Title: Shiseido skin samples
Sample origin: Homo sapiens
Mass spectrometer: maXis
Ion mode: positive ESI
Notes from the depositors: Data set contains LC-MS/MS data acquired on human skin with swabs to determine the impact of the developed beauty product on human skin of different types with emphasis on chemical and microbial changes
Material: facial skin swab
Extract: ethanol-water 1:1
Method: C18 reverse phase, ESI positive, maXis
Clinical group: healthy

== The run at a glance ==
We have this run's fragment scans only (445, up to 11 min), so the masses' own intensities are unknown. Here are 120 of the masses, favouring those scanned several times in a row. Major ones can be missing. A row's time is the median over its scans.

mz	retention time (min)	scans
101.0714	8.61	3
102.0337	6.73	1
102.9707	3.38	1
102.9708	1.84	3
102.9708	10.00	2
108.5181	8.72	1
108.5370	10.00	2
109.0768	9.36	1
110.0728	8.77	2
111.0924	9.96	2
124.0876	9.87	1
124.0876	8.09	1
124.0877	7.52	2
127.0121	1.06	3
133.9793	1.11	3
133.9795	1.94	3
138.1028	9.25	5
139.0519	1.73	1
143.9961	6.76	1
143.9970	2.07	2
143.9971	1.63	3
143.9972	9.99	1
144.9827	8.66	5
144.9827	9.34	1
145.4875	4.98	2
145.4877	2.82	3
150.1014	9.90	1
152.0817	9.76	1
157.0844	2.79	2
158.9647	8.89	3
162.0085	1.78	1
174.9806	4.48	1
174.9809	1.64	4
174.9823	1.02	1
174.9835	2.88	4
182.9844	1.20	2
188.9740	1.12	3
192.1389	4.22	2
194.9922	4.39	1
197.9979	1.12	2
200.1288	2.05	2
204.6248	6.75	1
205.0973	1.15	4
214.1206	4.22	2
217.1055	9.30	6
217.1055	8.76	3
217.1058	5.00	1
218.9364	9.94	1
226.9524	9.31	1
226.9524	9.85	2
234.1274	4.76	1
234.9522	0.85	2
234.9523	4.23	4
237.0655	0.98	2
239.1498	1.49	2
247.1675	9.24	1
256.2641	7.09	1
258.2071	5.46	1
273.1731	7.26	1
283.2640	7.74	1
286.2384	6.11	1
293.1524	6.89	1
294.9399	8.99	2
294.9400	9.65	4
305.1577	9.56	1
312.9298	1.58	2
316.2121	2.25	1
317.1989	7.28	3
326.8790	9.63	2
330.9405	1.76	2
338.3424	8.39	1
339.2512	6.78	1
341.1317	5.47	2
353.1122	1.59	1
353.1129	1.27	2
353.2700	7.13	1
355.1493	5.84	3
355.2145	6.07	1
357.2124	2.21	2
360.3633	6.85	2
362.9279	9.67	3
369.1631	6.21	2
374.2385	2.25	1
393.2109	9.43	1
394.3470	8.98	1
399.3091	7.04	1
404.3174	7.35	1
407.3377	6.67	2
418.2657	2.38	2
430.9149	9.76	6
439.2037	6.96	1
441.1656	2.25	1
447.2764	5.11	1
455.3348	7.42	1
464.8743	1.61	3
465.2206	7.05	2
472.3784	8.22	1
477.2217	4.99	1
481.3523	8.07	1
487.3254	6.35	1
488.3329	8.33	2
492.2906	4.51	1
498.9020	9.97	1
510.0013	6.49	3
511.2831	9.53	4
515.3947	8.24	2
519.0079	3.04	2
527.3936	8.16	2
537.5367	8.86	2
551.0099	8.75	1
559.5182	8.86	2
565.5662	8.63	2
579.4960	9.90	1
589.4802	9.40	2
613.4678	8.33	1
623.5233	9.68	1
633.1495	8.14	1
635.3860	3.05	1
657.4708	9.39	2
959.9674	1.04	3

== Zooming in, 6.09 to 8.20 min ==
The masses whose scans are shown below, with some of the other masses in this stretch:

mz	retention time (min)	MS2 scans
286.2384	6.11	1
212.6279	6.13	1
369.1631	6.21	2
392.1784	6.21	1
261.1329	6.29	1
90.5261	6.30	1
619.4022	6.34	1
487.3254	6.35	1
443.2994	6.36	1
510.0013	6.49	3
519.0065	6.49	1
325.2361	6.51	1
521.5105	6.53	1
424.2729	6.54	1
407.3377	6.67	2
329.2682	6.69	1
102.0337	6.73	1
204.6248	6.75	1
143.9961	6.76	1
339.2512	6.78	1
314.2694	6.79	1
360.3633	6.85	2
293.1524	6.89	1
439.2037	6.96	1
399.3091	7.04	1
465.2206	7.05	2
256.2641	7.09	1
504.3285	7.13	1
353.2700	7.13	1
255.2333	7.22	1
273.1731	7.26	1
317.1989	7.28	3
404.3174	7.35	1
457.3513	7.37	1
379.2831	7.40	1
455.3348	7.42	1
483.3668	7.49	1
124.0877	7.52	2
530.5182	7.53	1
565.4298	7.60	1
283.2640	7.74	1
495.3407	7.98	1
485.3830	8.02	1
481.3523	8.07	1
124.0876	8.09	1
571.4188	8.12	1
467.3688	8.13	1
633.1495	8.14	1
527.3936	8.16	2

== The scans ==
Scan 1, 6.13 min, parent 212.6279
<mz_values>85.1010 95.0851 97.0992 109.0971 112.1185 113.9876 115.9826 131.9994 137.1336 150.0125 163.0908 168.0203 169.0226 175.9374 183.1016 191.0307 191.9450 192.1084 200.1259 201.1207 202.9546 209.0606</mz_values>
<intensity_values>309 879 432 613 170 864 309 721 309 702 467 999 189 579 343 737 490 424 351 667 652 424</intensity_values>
Unknown.

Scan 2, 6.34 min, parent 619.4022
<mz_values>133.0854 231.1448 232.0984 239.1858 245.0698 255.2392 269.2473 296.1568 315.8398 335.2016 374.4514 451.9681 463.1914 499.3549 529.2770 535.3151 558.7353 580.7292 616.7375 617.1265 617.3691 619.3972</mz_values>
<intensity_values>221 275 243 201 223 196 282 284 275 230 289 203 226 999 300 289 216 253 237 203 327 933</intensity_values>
Ion formula probably C30H60NaO11+. Another ion of the same compound would help confirm this.

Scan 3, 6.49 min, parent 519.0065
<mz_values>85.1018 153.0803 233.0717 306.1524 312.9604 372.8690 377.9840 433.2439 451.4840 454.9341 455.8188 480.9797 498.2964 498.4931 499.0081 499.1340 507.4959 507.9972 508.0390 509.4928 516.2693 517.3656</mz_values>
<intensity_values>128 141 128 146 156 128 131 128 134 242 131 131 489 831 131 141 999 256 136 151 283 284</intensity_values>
Mass differences fit C2H8NO4P to 377.9840.

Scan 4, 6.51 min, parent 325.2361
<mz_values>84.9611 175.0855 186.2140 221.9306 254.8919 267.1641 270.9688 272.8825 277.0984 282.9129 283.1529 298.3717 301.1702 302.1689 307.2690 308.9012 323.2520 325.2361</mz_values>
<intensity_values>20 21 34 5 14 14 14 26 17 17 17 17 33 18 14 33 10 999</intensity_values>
Composition C17H34NaO4+; not identified further. Another ion of the same compound would help confirm this.

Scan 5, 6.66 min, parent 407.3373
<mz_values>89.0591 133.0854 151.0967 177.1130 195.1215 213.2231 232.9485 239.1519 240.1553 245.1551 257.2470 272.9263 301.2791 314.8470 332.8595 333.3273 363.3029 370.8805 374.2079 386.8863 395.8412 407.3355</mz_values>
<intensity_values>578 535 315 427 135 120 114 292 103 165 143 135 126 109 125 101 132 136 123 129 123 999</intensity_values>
[M+H]+ of C22H46O6; a weak lead is Laureth-5, CCCCCCCCCCCCOCCOCCOCCOCCOCCO or something close to it.

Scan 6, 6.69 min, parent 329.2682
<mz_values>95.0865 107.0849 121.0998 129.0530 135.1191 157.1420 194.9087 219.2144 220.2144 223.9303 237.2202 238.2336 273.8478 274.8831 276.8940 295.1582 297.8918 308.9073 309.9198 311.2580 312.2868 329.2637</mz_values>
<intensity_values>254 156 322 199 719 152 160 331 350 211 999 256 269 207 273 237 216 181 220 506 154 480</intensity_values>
Probably MG 16:1, C19H36O4, as [M+H]+. Much of the strong signal is not assigned to this ion.

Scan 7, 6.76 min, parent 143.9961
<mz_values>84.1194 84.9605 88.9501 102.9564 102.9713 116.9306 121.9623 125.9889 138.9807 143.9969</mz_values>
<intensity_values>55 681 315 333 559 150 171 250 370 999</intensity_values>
Likely inorganic or metal-containing ion. A better scan would help confirm this.

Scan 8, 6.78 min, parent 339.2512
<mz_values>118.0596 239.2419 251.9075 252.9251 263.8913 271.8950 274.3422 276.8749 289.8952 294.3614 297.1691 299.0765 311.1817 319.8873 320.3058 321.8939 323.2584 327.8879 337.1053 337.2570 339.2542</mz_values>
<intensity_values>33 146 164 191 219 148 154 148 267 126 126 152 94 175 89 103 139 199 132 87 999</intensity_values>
Composition C18H36NaO4+; not identified further. Another ion of the same compound would help confirm this. Much of the strong signal is not assigned to this ion.

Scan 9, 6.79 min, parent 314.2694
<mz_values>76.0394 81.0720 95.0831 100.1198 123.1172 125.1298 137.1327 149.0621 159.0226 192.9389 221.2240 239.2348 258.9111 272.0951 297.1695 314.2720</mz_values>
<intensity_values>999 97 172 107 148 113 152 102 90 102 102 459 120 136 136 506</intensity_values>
Likely N-palmitoylglycine, CCCCCCCCCCCCCCCC(=O)NCC(=O)O or a close isomer (C18H35NO3, [M+H]+). A better scan would help confirm this.
Ranked candidates for C18H35NO3 [M+H]+:
N-palmitoylglycine, CCCCCCCCCCCCCCCC(=O)NCC(=O)O, p=0.35
none of these, p=0.65
Assigned peaks:
314.2720 = C18H36NO3+ (precursor)
239.2348 = C16H31O+ (C2H5NO2 lost)
221.2240 = C16H29+ (C2H7NO3 lost)
137.1327 = C10H17+
123.1172 = C9H15+
76.0394 = C2H6NO2+

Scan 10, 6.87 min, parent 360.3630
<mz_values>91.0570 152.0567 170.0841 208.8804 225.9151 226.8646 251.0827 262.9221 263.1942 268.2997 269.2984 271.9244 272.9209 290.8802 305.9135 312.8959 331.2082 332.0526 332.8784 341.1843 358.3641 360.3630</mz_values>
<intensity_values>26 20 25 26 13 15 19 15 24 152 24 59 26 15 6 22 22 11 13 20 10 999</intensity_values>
Likely Cetalkonium, CCCCCCCCCCCCCCCC[N+](C)(C)Cc1ccccc1 or a close isomer (C25H46N, [M]+).

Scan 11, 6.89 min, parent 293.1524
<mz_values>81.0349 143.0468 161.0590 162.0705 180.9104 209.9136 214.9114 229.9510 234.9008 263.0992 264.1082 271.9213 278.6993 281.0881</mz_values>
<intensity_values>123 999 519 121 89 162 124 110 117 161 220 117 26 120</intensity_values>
C18H22NaO2+; most likely C18H22O2 as [M+Na]+. No structure assigned. Another ion of the same compound would help confirm this.
Assigned peaks:
143.0468 = C8H8NaO+
81.0349 = C5H5O+

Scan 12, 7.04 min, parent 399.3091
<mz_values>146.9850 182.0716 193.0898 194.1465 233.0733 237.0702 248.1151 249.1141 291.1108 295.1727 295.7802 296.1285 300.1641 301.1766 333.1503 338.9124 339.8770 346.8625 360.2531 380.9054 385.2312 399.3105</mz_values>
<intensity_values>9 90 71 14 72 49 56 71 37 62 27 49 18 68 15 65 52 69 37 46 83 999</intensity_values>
Ion formula probably C21H44NaO5+. Another ion of the same compound would help confirm this.

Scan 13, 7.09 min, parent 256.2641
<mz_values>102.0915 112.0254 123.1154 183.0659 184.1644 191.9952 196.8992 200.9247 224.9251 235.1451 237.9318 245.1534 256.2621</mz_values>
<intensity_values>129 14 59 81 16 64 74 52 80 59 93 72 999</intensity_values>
Ion formula probably C16H34NO+. A better scan would help confirm this.

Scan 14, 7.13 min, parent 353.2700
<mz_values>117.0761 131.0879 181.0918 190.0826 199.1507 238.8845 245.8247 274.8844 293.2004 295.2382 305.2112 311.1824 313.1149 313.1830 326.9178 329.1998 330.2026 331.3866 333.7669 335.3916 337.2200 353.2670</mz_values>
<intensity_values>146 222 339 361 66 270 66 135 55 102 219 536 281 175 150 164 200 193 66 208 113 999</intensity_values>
Ion formula probably C19H38NaO4+. Another ion of the same compound would help confirm this. Much of the strong signal is not assigned to this ion.

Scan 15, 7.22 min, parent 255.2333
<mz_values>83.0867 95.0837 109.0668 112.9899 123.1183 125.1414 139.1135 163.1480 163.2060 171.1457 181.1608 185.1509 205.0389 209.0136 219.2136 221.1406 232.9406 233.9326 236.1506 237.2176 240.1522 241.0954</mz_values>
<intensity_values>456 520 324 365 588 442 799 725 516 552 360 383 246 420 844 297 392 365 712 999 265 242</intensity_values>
Ion formula probably C16H31O2+. Much of the strong signal is not assigned to this ion.

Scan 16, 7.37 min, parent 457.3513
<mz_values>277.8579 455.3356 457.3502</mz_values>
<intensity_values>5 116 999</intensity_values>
Ion formula probably C26H49O6+. A better scan would help confirm this.

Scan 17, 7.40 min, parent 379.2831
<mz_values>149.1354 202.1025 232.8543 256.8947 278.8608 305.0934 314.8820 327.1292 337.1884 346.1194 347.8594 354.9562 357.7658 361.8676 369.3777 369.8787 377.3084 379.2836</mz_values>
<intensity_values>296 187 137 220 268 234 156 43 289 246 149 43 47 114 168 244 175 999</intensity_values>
Composition C21H40NaO4+; not identified further. Another ion of the same compound would help confirm this. Much of the strong signal is not assigned to this ion.

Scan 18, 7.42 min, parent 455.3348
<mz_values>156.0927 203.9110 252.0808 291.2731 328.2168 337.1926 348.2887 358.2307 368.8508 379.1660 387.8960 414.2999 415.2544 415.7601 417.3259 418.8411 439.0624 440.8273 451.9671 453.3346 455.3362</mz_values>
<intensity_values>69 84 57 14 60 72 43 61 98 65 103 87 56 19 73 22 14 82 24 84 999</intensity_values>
Ion formula probably C24H48NaO6+. Another ion of the same compound would help confirm this.

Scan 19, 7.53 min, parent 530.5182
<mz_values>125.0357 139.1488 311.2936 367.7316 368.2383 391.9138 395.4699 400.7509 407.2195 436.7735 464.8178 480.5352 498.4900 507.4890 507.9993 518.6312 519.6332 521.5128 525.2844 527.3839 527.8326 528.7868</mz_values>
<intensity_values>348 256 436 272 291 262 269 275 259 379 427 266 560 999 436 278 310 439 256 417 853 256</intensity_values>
Mass differences fit CH4O to 498.4900.

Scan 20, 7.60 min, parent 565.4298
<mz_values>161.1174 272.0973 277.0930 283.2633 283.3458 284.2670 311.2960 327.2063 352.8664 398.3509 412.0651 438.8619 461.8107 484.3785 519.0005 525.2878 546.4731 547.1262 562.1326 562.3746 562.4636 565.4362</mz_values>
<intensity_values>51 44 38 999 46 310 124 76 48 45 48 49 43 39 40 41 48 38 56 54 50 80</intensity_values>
Ion formula probably C30H61O9+. A better scan would help confirm this.
Assigned peaks:
565.4362 = C30H61O9+ (precursor)
311.2960 = C20H39O2+
283.2633 = C18H35O2+
161.1174 = C8H17O3+

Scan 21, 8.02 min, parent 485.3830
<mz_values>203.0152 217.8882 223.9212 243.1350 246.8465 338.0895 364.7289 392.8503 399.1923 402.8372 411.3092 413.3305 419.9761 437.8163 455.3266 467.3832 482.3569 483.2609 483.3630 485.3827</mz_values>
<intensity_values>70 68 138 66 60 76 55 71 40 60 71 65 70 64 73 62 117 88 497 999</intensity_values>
Ion formula probably C26H54NaO6+. Another ion of the same compound would help confirm this.

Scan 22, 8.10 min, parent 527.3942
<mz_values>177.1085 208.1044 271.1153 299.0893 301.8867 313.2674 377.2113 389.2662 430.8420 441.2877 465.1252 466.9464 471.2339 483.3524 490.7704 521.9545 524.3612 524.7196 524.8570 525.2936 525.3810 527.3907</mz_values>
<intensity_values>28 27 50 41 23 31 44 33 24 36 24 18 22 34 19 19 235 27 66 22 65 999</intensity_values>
Ion formula probably C28H56NaO7+. Another ion of the same compound would help confirm this.

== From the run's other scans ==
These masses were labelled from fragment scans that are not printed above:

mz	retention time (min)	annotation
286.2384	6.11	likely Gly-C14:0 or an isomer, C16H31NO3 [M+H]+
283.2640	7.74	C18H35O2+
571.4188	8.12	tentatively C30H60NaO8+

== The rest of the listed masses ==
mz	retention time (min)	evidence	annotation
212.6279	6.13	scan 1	unknown
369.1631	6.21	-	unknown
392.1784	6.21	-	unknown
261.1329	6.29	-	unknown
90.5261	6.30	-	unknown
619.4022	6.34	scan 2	tentatively C30H60NaO11+
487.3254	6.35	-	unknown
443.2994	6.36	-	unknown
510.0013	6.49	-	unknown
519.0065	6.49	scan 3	unknown
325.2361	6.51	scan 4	probably C17H34NaO4+
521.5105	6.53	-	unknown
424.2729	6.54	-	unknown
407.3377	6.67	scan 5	tentatively Laureth-5 or an isomer, C22H46O6 [M+H]+, usually a lab contaminant
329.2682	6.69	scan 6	likely MG 16:1, C19H36O4 [M+H]+ (the spectrum may be mixed)
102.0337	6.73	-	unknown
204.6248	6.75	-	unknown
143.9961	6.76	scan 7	probably an inorganic or metal-containing ion
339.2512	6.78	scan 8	probably C18H36NaO4+ (the spectrum may be mixed)
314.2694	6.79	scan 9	likely N-palmitoylglycine or an isomer, C18H35NO3 [M+H]+
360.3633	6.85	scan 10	likely Cetalkonium or an isomer, C25H46N [M]+, usually a lab contaminant
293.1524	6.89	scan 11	probably C18H22O2 [M+Na]+
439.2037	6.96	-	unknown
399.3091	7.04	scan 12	tentatively C21H44NaO5+
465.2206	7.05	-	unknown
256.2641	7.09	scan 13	tentatively C16H34NO+
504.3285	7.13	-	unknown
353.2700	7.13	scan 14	tentatively C19H38NaO4+ (the spectrum may be mixed)
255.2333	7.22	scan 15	tentatively C16H31O2+ (the spectrum may be mixed)
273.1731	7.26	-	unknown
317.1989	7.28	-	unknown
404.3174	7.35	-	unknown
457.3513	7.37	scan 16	tentatively C26H49O6+
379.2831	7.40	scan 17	probably C21H40NaO4+ (the spectrum may be mixed)
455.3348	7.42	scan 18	tentatively C24H48NaO6+
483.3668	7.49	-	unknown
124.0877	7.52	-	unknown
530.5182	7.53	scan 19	unknown
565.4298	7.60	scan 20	tentatively C30H61O9+
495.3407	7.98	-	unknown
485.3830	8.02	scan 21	tentatively C26H54NaO6+
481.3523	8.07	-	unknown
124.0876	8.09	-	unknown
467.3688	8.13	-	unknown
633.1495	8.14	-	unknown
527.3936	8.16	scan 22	tentatively C28H56NaO7+